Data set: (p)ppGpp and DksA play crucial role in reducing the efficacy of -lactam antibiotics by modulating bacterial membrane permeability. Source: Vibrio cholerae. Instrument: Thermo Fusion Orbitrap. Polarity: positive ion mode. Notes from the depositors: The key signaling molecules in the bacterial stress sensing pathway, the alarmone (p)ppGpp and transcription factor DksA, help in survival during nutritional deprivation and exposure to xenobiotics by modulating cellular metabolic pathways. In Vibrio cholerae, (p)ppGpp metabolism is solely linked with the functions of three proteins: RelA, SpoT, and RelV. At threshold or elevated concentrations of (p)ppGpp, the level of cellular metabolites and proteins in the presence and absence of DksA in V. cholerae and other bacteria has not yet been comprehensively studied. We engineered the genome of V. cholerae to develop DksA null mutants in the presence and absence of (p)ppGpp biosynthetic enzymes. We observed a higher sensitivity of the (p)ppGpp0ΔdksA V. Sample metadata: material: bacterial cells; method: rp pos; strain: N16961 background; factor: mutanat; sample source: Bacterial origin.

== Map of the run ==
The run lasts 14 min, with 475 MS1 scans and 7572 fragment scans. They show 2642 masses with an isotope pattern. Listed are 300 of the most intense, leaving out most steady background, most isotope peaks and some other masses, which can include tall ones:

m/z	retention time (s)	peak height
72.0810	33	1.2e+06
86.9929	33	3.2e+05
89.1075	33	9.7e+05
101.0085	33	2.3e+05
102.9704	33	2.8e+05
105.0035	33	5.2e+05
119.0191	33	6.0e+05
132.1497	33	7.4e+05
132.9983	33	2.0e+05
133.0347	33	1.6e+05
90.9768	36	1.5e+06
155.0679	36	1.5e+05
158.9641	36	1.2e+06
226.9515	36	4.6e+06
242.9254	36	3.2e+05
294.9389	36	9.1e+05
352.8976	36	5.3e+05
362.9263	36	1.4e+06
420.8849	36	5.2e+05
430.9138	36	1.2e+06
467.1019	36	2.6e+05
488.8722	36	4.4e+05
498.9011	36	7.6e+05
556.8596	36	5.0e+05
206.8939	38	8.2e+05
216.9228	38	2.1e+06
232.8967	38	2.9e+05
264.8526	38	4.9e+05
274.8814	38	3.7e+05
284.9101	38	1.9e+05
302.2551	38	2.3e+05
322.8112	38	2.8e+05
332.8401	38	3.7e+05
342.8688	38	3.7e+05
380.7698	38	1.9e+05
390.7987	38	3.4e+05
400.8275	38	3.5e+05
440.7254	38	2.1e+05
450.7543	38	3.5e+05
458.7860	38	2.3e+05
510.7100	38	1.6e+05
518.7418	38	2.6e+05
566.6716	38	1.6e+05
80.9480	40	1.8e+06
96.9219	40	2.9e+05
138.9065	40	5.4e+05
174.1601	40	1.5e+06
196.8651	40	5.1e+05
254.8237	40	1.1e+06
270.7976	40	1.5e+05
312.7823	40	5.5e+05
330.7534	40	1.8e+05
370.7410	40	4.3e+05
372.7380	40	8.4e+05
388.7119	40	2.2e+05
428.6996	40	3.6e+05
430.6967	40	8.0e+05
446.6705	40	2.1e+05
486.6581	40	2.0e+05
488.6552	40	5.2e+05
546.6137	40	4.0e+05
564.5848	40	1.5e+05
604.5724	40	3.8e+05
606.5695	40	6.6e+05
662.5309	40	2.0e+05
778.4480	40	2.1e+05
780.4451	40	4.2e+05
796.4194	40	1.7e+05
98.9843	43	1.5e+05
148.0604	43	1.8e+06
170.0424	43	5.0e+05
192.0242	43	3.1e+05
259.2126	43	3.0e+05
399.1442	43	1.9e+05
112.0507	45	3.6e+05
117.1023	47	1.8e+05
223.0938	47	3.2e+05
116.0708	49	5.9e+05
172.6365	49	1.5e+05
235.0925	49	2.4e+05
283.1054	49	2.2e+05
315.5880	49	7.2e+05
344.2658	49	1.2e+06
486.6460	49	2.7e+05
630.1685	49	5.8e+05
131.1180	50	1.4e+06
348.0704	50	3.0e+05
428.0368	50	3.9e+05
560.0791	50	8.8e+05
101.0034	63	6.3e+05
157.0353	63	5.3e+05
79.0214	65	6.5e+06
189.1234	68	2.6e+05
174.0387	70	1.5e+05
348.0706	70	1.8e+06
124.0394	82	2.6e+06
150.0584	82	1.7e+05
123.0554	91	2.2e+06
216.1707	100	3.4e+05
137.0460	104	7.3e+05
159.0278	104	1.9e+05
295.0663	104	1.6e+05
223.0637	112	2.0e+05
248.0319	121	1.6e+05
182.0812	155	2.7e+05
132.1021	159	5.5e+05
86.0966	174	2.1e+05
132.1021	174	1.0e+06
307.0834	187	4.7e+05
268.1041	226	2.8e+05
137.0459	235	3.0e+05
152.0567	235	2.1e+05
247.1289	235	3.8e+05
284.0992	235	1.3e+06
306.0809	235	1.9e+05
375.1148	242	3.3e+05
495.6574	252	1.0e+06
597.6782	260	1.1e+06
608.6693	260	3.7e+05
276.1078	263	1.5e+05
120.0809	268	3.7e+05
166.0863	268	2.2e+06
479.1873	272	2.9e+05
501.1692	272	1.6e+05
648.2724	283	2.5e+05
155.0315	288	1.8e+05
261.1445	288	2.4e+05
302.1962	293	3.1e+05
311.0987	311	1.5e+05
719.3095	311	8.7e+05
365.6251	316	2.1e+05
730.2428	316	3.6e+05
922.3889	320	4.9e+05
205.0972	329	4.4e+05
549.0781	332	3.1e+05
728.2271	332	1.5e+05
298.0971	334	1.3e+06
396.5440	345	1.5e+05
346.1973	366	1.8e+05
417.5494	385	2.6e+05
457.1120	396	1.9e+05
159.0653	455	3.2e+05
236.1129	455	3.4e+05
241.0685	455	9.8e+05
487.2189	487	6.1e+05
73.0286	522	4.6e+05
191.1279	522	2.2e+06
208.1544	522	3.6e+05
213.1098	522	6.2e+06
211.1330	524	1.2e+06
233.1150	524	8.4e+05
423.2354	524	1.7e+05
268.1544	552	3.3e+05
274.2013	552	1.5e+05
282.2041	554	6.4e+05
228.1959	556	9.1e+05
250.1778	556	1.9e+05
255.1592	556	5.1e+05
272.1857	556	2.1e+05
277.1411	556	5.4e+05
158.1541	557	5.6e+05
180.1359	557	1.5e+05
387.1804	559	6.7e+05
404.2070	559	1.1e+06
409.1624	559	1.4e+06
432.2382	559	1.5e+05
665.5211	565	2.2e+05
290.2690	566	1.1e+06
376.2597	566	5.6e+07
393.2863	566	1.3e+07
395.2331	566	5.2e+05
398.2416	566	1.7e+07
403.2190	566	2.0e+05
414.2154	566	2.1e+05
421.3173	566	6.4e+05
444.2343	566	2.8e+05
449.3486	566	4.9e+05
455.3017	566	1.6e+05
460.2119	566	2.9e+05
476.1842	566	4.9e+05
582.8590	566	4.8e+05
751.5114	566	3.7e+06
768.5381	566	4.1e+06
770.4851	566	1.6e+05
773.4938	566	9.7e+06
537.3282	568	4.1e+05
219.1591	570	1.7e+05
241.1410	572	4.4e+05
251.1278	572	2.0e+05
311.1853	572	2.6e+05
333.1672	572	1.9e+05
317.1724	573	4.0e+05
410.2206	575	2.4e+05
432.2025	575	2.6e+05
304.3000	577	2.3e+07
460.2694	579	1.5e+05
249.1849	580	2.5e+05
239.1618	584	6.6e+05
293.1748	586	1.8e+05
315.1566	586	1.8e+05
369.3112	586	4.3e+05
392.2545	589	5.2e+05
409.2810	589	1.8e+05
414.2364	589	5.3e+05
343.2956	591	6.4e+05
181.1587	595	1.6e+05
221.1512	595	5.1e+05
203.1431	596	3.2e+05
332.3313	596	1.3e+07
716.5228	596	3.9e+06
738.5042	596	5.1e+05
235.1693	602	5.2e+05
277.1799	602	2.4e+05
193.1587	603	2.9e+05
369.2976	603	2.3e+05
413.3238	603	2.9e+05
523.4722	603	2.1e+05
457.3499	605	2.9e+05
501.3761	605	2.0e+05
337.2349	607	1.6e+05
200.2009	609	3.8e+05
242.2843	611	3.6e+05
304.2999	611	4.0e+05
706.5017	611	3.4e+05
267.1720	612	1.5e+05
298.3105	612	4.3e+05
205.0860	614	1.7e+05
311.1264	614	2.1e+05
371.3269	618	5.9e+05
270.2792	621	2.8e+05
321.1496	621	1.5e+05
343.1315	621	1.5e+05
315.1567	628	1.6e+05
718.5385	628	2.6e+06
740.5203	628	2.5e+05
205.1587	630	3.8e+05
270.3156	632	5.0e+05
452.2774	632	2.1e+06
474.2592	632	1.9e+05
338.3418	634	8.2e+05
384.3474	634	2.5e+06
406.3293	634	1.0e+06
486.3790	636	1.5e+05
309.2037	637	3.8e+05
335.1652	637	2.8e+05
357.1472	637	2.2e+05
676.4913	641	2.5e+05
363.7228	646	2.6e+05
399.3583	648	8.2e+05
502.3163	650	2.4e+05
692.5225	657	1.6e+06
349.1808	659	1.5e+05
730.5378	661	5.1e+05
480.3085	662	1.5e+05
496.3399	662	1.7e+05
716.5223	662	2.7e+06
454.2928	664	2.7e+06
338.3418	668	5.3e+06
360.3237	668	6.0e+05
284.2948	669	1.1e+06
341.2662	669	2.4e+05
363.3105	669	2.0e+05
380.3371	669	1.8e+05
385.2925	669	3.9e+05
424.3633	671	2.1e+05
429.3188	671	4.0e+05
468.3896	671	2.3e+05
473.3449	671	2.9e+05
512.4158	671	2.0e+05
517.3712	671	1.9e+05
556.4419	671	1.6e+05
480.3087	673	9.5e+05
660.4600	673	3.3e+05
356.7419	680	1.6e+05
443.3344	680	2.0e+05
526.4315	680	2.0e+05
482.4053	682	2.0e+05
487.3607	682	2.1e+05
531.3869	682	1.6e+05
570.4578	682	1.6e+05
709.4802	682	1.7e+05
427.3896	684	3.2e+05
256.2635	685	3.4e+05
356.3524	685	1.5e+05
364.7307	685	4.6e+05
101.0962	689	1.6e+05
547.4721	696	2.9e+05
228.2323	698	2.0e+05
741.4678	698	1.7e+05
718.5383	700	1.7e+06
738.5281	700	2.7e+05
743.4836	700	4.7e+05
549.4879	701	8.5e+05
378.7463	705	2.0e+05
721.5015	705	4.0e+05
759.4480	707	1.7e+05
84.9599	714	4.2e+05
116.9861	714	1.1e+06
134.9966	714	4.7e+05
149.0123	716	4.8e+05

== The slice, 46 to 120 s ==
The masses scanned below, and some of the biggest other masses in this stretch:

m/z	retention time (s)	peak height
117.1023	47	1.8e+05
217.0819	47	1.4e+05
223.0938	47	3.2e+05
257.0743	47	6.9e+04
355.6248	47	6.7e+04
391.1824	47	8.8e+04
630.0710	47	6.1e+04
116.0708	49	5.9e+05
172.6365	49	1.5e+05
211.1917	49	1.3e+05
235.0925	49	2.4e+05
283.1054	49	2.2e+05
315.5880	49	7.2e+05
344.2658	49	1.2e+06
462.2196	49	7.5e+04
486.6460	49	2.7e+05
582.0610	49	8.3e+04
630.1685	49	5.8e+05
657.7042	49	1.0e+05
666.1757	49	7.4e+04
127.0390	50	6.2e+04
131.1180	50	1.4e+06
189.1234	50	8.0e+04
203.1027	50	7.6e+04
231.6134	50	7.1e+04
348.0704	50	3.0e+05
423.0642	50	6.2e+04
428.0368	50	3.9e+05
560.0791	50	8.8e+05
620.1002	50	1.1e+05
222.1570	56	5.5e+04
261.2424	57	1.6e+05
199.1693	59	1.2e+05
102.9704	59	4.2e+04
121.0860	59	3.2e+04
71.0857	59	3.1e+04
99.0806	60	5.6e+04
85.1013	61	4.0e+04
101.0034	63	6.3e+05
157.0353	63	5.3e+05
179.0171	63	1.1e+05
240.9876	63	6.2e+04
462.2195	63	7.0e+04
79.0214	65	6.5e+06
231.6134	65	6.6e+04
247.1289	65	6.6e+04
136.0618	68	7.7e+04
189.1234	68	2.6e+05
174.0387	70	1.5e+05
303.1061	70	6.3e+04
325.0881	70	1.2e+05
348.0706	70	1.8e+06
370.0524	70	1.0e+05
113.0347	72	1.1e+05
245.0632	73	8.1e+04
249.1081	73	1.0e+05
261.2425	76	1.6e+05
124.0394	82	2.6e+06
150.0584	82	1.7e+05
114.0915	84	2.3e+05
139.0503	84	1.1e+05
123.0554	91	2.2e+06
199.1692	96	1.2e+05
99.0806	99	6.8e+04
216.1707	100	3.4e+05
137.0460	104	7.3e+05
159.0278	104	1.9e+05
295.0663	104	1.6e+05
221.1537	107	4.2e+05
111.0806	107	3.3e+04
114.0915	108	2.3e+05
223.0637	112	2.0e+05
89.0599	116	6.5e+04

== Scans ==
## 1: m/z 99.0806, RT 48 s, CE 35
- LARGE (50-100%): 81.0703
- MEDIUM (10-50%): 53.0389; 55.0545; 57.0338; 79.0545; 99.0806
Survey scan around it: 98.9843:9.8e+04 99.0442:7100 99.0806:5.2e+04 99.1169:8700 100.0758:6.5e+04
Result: C6H11O+; most likely C6H10O as [M+H]+. No structure assigned. The spectrum may be mixed.
Chance of each structure for C6H10O [M+H]+:
Cyclohexanone, O=C1CCCCC1: 0.22
3-methylcyclopentanone, CC1CCC(=O)C1: 0.08
4-hexen-3-one, CC=CC(=O)CC: 0.07
none of these: 0.63
Assigned peaks:
53.0389 = C4H5+ loss of C2H6O
55.0545 = C4H7+ loss of C2H4O
57.0338 = C3H5O+ loss of C3H6
81.0703 = C6H9+ loss of H2O
99.0806 = precursor

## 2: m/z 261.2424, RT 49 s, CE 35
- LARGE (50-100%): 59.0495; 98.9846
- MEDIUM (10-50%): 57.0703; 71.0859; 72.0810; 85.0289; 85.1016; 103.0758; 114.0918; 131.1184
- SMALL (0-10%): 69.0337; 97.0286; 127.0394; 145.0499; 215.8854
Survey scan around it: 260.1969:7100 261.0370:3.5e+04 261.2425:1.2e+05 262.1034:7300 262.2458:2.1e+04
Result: Ion formula probably C15H33O3+. Likely class: Organooxygen compounds.
Chance of each structure for C15H32O3 [M+H]+:
1-[2-(2-methoxyethoxy)ethoxy]decane, CCCCCCCCCCOCCOCCOC: 0.28
none of these: 0.72
Assigned peaks:
57.0703 = C4H9+
59.0495 = C3H7O+
71.0859 = C5H11+ loss of C10H22O3
85.1016 = C6H13+ loss of C9H20O3
103.0758 = C5H11O2+ loss of C10H22O

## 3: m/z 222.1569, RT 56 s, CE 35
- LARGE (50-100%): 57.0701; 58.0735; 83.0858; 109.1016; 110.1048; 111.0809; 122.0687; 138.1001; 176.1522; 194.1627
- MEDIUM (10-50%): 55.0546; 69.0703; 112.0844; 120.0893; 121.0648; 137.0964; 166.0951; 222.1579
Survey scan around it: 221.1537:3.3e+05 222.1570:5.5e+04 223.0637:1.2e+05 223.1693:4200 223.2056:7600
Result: The ion is C14H21O2+. What was isolated is the M+1 isotope of that ion.

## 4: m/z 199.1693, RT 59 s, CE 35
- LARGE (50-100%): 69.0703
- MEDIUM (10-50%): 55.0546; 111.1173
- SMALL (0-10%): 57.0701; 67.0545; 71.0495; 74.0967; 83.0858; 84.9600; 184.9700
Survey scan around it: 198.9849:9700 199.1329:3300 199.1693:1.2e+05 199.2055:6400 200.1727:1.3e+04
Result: C12H23O2+; most likely C12H22O2 as [M+H]+. No structure assigned.
Assigned peaks:
55.0546 = C4H7+ loss of C8H16O2
57.0701 = C4H9+ loss of C8H14O2
67.0545 = C5H7+ loss of C7H16O2
69.0703 = C5H9+ loss of C7H14O2
83.0858 = C6H11+ loss of C6H12O2
111.1173 = C8H15+ loss of C4H8O2

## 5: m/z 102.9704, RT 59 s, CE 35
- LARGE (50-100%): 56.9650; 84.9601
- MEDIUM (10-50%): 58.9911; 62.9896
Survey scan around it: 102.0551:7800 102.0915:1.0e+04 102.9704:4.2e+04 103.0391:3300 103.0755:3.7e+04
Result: Reads as inorganic or metal-containing ion. This scan alone may not settle the call. The spectrum may be mixed.

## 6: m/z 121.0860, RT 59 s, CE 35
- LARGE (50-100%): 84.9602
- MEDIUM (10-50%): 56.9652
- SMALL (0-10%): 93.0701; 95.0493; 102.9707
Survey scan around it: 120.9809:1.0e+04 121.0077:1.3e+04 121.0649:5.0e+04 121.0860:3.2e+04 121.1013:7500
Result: Ion formula probably C5H13O3+. This ion alone may not settle the call. Much of the strong signal is not assigned to this ion. The spectrum may be mixed.

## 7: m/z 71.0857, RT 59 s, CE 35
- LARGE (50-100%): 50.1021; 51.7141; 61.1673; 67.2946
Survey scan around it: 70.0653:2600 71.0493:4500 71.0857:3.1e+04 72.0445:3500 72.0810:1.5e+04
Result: The ion is C5H11+. Possibly formed in the source. Much of the strong signal is not assigned to this ion.

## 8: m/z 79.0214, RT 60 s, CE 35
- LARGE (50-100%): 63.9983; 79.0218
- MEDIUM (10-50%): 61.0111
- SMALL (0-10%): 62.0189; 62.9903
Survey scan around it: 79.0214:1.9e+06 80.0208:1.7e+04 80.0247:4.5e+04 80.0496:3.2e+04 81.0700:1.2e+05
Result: [M+H]+ of C2H6OS; probably Dimethyl sulfoxide, C[S+](C)[O-] or a near isomer.
Chance of each structure for C2H6OS [M+H]+:
Dimethyl sulfoxide, C[S+](C)[O-]: 0.45
none of these: 0.55
Assigned peaks:
61.0111 = C2H5S+ loss of H2O
62.9903 = CH3OS+ loss of CH4
79.0218 = precursor

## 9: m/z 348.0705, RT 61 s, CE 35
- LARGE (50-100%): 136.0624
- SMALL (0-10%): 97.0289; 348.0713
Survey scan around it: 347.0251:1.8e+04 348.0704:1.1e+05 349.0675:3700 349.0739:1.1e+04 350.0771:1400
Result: Tentatively adenosine 5'-monophosphate, Nc1ncnc2c1ncn2C1OC(COP(=O)(O)O)C(O)C1O or a related isomer (C10H14N5O7P, [M+H]+). This scan alone may not settle the call.
Chance of each structure:
adenosine 5'-monophosphate, Nc1ncnc2c1ncn2C1OC(COP(=O)(O)O)C(O)C1O as [M+H]+: 0.43
2'-Adenylic acid, Nc1ncnc2c1ncn2C1OC(CO)C(O)C1OP(=O)(O)O as [M+H]+: 0.11
3'-AMP, Nc1ncnc2c1ncn2C1OC(CO)C(OP(=O)(O)O)C1O as [M+H]+: 0.04
Alpha-adenosine monophosphate, Nc1ncnc2ncn(C3OC(COP(=O)(O)O)C(O)C3O)c12 as [M+H]+: 0.03
Nc1ncnc2c1ncn2C1OC(CO)C(O[P+](O)(O)O)C1O as [M]+: 0.03
none of these: 0.36
Assigned peaks:
97.0289 = C5H5O2+
136.0624 = C5H6N5+
348.0713 = precursor

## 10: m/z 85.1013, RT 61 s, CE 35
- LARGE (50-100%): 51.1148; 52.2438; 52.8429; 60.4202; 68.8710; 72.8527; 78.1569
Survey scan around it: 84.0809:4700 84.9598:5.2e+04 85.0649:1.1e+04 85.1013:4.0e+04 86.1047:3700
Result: The ion is C6H13+. This scan alone may not settle the call. Much of the strong signal is not assigned to this ion. The spectrum may be mixed.

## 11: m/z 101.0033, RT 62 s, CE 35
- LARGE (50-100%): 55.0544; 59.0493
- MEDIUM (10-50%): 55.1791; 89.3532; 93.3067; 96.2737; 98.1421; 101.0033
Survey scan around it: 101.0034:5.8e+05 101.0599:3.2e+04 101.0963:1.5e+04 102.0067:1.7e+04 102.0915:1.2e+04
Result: Comes out with scan 8, and together they fit one molecule, C2H6OS, as [M+H]+ there and [M+Na]+ here. The ion is then C2H6NaOS+.

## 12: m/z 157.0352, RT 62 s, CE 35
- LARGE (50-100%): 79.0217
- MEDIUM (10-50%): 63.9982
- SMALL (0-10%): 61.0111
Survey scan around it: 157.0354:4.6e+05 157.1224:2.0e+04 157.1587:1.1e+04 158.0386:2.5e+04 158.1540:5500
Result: Elutes with scan 8, and the two masses fit one molecule, C2H6OS, as [M+H]+ there and [2M+H]+ here. That would make the ion C4H13O2S2+.
Assigned peaks:
61.0111 = C2H5S+
79.0217 = C2H7OS+ loss of C2H6OS

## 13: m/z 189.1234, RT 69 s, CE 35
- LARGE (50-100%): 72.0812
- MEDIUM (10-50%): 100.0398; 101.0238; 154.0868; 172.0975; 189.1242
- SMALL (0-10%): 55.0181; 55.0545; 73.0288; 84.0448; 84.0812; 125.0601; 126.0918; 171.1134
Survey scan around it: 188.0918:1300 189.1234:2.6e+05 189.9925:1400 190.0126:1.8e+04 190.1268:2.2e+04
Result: C8H16N2O3, [M+H]+, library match (level 2). SMILES NCCCCNC(=O)CCC(=O)O.
Assigned peaks:
55.0181 = C3H3O+ loss of C5H14N2O2
55.0545 = C4H7+ loss of C4H10N2O3
72.0812 = C4H10N+ loss of C4H7NO3
73.0288 = C3H5O2+ loss of C5H12N2O
84.0448 = C4H6NO+ loss of C4H11NO2
100.0398 = C4H6NO2+ loss of C4H11NO
101.0238 = C4H5O3+ loss of C4H12N2
125.0601 = C7H9O2+
126.0918 = C7H12NO+ loss of CH5NO2
154.0868 = C8H12NO2+ loss of H2O + NH3
172.0975 = C8H14NO3+ loss of NH3
189.1242 = precursor

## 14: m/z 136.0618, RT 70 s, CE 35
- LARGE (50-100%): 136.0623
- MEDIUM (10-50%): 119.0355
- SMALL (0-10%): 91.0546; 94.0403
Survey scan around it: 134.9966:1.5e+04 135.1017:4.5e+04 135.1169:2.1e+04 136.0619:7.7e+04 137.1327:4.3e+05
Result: Appears at about the same time as scan 9, whose fragments include this mass, so it may be a piece formed before the scan. Going by this scan only: The ion is C5H6N5+. Likely class: Imidazopyrimidines. Possibly formed in the source.
Assigned peaks:
94.0403 = C4H4N3+ loss of CH2N2
119.0355 = C5H3N4+ loss of NH3
136.0623 = precursor

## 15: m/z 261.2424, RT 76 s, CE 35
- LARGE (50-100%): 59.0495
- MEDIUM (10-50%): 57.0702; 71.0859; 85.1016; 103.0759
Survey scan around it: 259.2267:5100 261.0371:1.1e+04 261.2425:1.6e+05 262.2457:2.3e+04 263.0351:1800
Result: C15H33O3+; most likely C15H32O3 as [M+H]+. No structure assigned. Likely class: Organooxygen compounds.
Chance of each structure for C15H32O3 [M+H]+:
1-[2-(2-methoxyethoxy)ethoxy]decane, CCCCCCCCCCOCCOCCOC: 0.45
none of these: 0.55
Assigned peaks:
57.0702 = C4H9+
59.0495 = C3H7O+
71.0859 = C5H11+ loss of C10H22O3
85.1016 = C6H13+ loss of C9H20O3
103.0759 = C5H11O2+ loss of C10H22O

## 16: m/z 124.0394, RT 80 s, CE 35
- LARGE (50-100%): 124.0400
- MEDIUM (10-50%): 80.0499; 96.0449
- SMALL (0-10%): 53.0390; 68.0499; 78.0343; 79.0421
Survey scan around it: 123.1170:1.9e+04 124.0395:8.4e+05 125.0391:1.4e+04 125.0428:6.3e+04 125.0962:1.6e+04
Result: [M+H]+, C6H5NO2, n1cccc(C(=O)O)c1, nicotinic acid [level 2] Could also be Isonicotinic acid (O=C(O)c1ccncc1). Belongs to Pyridines and derivatives.
Assigned peaks:
53.0390 = C4H5+ loss of C2HNO2
68.0499 = C4H6N+ loss of C2O2
78.0343 = C5H4N+ loss of CH2O2
80.0499 = C5H6N+ loss of CO2
96.0449 = C5H6NO+ loss of CO
124.0400 = precursor

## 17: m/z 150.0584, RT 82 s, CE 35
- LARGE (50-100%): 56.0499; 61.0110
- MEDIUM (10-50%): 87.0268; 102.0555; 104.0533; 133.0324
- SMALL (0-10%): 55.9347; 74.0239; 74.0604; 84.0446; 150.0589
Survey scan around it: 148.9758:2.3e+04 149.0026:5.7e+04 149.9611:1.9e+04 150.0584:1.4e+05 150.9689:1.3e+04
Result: Level 2: Methionine | C5H11NO2S | [M+H]+ | CSCCC(N)C(=O)O Isomers are not excluded. Compound class: Carboxylic acids and derivatives.
Assigned peaks:
56.0499 = C3H6N+ loss of C2H6O2S
61.0110 = C2H5S+ loss of C3H7NO2
74.0239 = C2H4NO2+ loss of C3H8S
74.0604 = C3H8NO+ loss of C2H4OS
84.0446 = C4H6NO+
87.0268 = C4H7S+ loss of CH5NO2
102.0555 = C4H8NO2+ loss of CH4S
104.0533 = C4H10NS+ loss of CH2O2
133.0324 = C5H9O2S+ loss of NH3
150.0589 = precursor

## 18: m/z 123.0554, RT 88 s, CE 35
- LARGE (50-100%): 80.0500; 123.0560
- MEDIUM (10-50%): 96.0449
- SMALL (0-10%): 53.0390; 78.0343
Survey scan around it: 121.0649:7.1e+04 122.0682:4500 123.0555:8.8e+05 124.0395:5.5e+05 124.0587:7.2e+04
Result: [M+H]+ of Nicotinamide (C6H6N2O); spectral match. NC(=O)c1cccnc1. Belongs to Organoheterocyclic compounds > Pyridines and derivatives.
Assigned peaks:
53.0390 = C4H5+ loss of C2H2N2O
78.0343 = C5H4N+ loss of CH3NO
80.0500 = C5H6N+ loss of HNCO
96.0449 = C5H6NO+ loss of HCN
123.0560 = precursor

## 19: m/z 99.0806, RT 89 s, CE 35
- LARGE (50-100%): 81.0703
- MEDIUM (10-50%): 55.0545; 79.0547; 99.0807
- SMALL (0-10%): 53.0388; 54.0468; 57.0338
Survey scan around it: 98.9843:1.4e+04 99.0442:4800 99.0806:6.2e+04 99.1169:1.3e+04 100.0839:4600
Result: C6H11O+; most likely C6H10O as [M+H]+. No structure assigned.
Chance of each structure for C6H10O [M+H]+:
Cyclohexanone, O=C1CCCCC1: 0.21
3-methylcyclopentanone, CC1CCC(=O)C1: 0.08
4-hexen-3-one, CC=CC(=O)CC: 0.07
none of these: 0.64
Assigned peaks:
53.0388 = C4H5+ loss of C2H6O
55.0545 = C4H7+ loss of C2H4O
57.0338 = C3H5O+ loss of C3H6
81.0703 = C6H9+ loss of H2O
99.0807 = precursor

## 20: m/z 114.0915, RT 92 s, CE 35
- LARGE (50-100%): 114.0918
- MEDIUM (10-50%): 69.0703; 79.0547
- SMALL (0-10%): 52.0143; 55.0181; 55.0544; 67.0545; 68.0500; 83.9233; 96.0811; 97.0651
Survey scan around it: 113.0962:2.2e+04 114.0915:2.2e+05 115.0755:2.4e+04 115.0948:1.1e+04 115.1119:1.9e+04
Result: The ion is C6H12NO+.
Assigned peaks:
55.0181 = C3H3O+ loss of C3H9N
55.0544 = C4H7+ loss of C2H5NO
67.0545 = C5H7+ loss of CH5NO
68.0500 = C4H6N+ loss of C2H6O
69.0703 = C5H9+ loss of CH3NO
79.0547 = C6H7+ loss of H2O + NH3
96.0811 = C6H10N+ loss of H2O
97.0651 = C6H9O+ loss of NH3
114.0918 = precursor

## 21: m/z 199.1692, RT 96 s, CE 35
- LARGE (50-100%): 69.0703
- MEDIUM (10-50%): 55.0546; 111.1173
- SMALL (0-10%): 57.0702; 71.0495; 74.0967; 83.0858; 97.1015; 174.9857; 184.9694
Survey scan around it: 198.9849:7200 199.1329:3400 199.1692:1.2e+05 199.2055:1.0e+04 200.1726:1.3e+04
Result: The ion is C12H23O2+.
Assigned peaks:
55.0546 = C4H7+ loss of C8H16O2
57.0702 = C4H9+ loss of C8H14O2
69.0703 = C5H9+ loss of C7H14O2
83.0858 = C6H11+ loss of C6H12O2
97.1015 = C7H13+ loss of C5H10O2
111.1173 = C8H15+ loss of C4H8O2

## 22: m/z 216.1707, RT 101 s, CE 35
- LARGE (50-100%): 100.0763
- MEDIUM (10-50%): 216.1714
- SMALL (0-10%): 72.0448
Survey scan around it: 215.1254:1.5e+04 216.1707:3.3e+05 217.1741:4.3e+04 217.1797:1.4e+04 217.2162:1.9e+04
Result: The ion is C10H22N3O2+.
Assigned peaks:
72.0448 = C3H6NO+ loss of C7H16N2O
100.0763 = C5H10NO+ loss of C5H12N2O
216.1714 = precursor

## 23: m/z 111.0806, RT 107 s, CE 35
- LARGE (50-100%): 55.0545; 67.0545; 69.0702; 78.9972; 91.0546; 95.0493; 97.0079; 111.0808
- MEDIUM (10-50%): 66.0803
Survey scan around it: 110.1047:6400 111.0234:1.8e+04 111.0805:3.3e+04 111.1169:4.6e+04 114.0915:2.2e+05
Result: The ion is C7H11O+.
Assigned peaks:
55.0545 = C4H7+ loss of C3H4O
67.0545 = C5H7+ loss of C2H4O
69.0702 = C5H9+ loss of C2H2O
95.0493 = C6H7O+ loss of CH4
111.0808 = precursor

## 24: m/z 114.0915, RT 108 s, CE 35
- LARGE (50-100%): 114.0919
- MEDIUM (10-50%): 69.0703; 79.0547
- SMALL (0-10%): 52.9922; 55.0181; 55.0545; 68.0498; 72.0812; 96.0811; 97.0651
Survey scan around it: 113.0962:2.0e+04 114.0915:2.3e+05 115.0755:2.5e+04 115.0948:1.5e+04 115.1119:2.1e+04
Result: The ion is C6H12NO+.
Assigned peaks:
55.0181 = C3H3O+ loss of C3H9N
55.0545 = C4H7+ loss of C2H5NO
68.0498 = C4H6N+ loss of C2H6O
69.0703 = C5H9+ loss of CH3NO
72.0812 = C4H10N+ loss of C2H2O
79.0547 = C6H7+ loss of H2O + NH3
96.0811 = C6H10N+ loss of H2O
97.0651 = C6H9O+ loss of NH3
114.0919 = precursor

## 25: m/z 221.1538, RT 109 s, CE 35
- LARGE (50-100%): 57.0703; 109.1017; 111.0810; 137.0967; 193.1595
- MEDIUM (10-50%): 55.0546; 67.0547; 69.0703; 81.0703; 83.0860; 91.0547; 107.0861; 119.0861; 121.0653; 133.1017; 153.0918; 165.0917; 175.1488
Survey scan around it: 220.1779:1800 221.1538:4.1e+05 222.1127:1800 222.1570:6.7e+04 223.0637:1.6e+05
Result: The ion is C14H21O2+.
Assigned peaks:
55.0546 = C4H7+ loss of C10H14O2
57.0703 = C4H9+ loss of C10H12O2
67.0547 = C5H7+ loss of C9H14O2
69.0703 = C5H9+ loss of C9H12O2
81.0703 = C6H9+ loss of C8H12O2
83.0860 = C6H11+ loss of C8H10O2
91.0547 = C7H7+ loss of C7H14O2
107.0861 = C8H11+ loss of C6H10O2
109.1017 = C8H13+ loss of C6H8O2
111.0810 = C7H11O+ loss of C7H10O
119.0861 = C9H11+ loss of C5H10O2
121.0653 = C8H9O+ loss of C6H12O
133.1017 = C10H13+ loss of C4H8O2
137.0967 = C9H13O+ loss of C5H8O
153.0918 = C9H13O2+ loss of C5H8
165.0917 = C10H13O2+ loss of C4H8
175.1488 = C13H19+ loss of CH2O2
193.1595 = C13H21O+ loss of CO

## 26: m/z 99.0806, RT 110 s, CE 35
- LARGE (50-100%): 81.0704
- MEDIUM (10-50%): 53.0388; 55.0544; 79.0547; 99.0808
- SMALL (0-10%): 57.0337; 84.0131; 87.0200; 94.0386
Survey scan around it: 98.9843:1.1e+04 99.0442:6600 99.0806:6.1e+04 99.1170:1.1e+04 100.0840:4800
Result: C6H11O+; most likely C6H10O as [M+H]+. No structure assigned.
Chance of each structure for C6H10O [M+H]+:
Cyclohexanone, O=C1CCCCC1: 0.21
3-methylcyclopentanone, CC1CCC(=O)C1: 0.08
4-hexen-3-one, CC=CC(=O)CC: 0.07
none of these: 0.64
Assigned peaks:
53.0388 = C4H5+ loss of C2H6O
55.0544 = C4H7+ loss of C2H4O
57.0337 = C3H5O+ loss of C3H6
81.0704 = C6H9+ loss of H2O
99.0808 = precursor

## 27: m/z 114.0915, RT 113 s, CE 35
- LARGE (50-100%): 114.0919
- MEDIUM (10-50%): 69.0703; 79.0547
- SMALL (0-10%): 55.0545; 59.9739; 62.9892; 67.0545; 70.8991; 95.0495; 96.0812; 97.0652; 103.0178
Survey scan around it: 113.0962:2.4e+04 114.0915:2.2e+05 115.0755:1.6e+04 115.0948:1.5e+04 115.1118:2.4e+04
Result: The ion is C6H12NO+.
Assigned peaks:
55.0545 = C4H7+ loss of C2H5NO
67.0545 = C5H7+ loss of CH5NO
69.0703 = C5H9+ loss of CH3NO
79.0547 = C6H7+ loss of H2O + NH3
96.0812 = C6H10N+ loss of H2O
97.0652 = C6H9O+ loss of NH3
114.0919 = precursor

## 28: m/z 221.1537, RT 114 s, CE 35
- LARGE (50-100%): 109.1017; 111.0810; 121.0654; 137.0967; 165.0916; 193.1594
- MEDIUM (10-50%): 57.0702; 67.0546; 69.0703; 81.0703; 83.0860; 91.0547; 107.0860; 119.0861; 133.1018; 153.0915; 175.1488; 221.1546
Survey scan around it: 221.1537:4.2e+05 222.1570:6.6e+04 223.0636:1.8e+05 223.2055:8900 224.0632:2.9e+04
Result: The ion is C14H21O2+.
Assigned peaks:
57.0702 = C4H9+ loss of C10H12O2
67.0546 = C5H7+ loss of C9H14O2
69.0703 = C5H9+ loss of C9H12O2
81.0703 = C6H9+ loss of C8H12O2
83.0860 = C6H11+ loss of C8H10O2
91.0547 = C7H7+ loss of C7H14O2
107.0860 = C8H11+ loss of C6H10O2
109.1017 = C8H13+ loss of C6H8O2
111.0810 = C7H11O+ loss of C7H10O
119.0861 = C9H11+ loss of C5H10O2
121.0654 = C8H9O+ loss of C6H12O
133.1018 = C10H13+ loss of C4H8O2
137.0967 = C9H13O+ loss of C5H8O
153.0915 = C9H13O2+ loss of C5H8
165.0916 = C10H13O2+ loss of C4H8
175.1488 = C13H19+ loss of CH2O2
193.1594 = C13H21O+ loss of CO
221.1546 = precursor

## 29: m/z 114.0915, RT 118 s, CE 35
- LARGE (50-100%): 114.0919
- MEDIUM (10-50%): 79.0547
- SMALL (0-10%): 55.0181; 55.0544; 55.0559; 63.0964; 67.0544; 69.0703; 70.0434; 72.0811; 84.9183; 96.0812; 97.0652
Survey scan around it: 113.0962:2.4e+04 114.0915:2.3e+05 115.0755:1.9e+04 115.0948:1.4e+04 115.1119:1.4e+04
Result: The ion is C6H12NO+.
Assigned peaks:
55.0181 = C3H3O+ loss of C3H9N
55.0544 = C4H7+ loss of C2H5NO
67.0544 = C5H7+ loss of CH5NO
69.0703 = C5H9+ loss of CH3NO
72.0811 = C4H10N+ loss of C2H2O
79.0547 = C6H7+ loss of H2O + NH3
96.0812 = C6H10N+ loss of H2O
97.0652 = C6H9O+ loss of NH3
114.0919 = precursor

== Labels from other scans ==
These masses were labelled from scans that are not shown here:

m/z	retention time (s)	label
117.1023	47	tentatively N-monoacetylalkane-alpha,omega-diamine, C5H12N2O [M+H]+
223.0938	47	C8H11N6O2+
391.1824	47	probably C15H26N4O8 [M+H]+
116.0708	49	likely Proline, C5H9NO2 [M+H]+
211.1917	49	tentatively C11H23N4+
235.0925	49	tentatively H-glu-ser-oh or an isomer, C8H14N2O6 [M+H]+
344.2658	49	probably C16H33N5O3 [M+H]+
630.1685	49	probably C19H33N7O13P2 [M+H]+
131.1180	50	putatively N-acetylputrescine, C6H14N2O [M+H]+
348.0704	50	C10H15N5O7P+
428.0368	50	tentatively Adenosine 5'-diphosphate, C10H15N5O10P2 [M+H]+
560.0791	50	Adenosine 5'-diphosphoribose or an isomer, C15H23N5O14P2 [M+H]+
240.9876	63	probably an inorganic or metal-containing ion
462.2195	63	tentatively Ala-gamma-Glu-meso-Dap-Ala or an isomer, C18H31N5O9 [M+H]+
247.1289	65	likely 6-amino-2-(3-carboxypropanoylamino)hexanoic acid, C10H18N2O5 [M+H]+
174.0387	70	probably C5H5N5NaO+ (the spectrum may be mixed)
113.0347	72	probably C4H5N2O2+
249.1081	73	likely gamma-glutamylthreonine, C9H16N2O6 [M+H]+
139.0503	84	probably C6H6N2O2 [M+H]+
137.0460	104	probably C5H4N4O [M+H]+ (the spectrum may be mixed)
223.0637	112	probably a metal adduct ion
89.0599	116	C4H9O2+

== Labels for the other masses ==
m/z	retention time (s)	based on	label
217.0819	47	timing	probably [M+H-H2O]+ of the molecule that gives 235.0925 (tentatively H-glu-ser-oh or an isomer)
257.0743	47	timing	probably [M+Na]+ of the molecule that gives 235.0925 (tentatively H-glu-ser-oh or an isomer)
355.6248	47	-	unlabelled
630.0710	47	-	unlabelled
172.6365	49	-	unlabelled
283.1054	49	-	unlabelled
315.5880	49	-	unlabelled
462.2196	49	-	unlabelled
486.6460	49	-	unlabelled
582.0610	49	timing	probably [M+Na]+ of the molecule that gives 560.0791 (Adenosine 5'-diphosphoribose or an isomer)
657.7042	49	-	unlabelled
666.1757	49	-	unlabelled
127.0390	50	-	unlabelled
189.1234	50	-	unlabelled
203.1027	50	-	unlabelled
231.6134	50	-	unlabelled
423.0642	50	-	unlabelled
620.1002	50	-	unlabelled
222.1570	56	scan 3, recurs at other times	perhaps an isotope peak of C14H21O2+ (perhaps background, or a peak's tail)
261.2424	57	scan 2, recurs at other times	tentatively C15H33O3+ (perhaps background, or a peak's tail)
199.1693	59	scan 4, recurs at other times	probably C12H22O2 [M+H]+ (perhaps background, or a peak's tail)
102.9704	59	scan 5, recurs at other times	probably an inorganic or metal-containing ion (perhaps background, or a peak's tail)
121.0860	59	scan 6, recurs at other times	tentatively C5H13O3+ (the spectrum may be mixed) (perhaps background, or a peak's tail)
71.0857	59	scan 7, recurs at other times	probably C5H11+ (the spectrum may be mixed) (perhaps background, or a peak's tail)
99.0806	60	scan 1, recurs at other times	probably C6H10O [M+H]+ (the spectrum may be mixed) (perhaps background, or a peak's tail)
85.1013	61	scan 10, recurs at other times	probably C6H13+ (the spectrum may be mixed) (perhaps background, or a peak's tail)
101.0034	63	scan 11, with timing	probably [M+Na]+ of the molecule that gives 79.0214 (likely Dimethyl sulfoxide or an isomer), usually a lab contaminant
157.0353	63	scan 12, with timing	probably [2M+H]+ of the molecule that gives 79.0214 (likely Dimethyl sulfoxide or an isomer), usually a lab contaminant
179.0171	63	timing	probably [2M+Na]+ of the molecule that gives 79.0214 (likely Dimethyl sulfoxide or an isomer), usually a lab contaminant
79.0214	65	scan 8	likely Dimethyl sulfoxide or an isomer, C2H6OS [M+H]+, usually a lab contaminant
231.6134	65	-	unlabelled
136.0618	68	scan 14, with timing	C5H6N5+, probably an in-source fragment of the molecule that gives 348.0706 (tentatively adenosine 5'-monophosphate or an isomer)
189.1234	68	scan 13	putatively NCCCCNC(=O)CCC(=O)O, C8H16N2O3 [M+H]+
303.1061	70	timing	probably [2M+H]+ of the molecule that gives 174.0387 (C5H5N5O)
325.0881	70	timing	probably [2M+Na]+ of the molecule that gives 174.0387 (C5H5N5O)
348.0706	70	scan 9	tentatively adenosine 5'-monophosphate or an isomer, C10H14N5O7P [M+H]+
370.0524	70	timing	probably [M+Na]+ of the molecule that gives 348.0706 (tentatively adenosine 5'-monophosphate or an isomer)
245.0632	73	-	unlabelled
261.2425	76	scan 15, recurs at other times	probably C15H32O3 [M+H]+ (perhaps background, or a peak's tail)
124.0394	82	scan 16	putatively nicotinic acid or an isomer, C6H5NO2 [M+H]+
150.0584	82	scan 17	putatively Methionine, C5H11NO2S [M+H]+
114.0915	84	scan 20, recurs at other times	C6H12NO+ (perhaps background, or a peak's tail)
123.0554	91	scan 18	putatively Nicotinamide, C6H6N2O [M+H]+
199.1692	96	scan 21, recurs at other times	C12H23O2+ (perhaps background, or a peak's tail)
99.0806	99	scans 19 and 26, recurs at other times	probably C6H10O [M+H]+ (perhaps background, or a peak's tail)
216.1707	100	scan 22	C10H22N3O2+
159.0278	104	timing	probably [M+Na]+ of the molecule that gives 137.0460 (C5H4N4O)
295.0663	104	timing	probably [2M+Na]+ of the molecule that gives 137.0460 (C5H4N4O)
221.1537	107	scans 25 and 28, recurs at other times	C14H21O2+ (perhaps background, or a peak's tail)
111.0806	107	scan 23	C7H11O+
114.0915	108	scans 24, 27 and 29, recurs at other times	C6H12NO+ (perhaps background, or a peak's tail)

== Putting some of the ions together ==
- At 49 s, 3 masses probably come from one molecule, tentatively H-glu-ser-oh or an isomer (C8H14N2O6): 235.0925 [M+H]+, 257.0743 [M+Na]+ and 217.0819 [M+H-H2O]+.
- At 50 s, 2 masses probably come from one molecule, Adenosine 5'-diphosphoribose or an isomer (C15H23N5O14P2): 560.0791 [M+H]+ and 582.0610 [M+Na]+.
- At 65 s, 4 masses probably come from one molecule, likely Dimethyl sulfoxide or an isomer (C2H6OS), usually a lab contaminant: 79.0214 [M+H]+, 101.0034 [M+Na]+, 157.0353 [2M+H]+ and 179.0171 [2M+Na]+.
- At 70 s, 3 masses probably come from one molecule, tentatively adenosine 5'-monophosphate or an isomer (C10H14N5O7P): 348.0706 [M+H]+, 370.0524 [M+Na]+ and 136.0618 fragment.
- At 70 s, 3 masses probably come from one molecule, C5H5N5O: 174.0387 [M+Na]+, 303.1061 [2M+H]+ and 325.0881 [2M+Na]+.
- At 104 s, 3 masses probably come from one molecule, C5H4N4O: 137.0460 [M+H]+, 159.0278 [M+Na]+ and 295.0663 [2M+Na]+.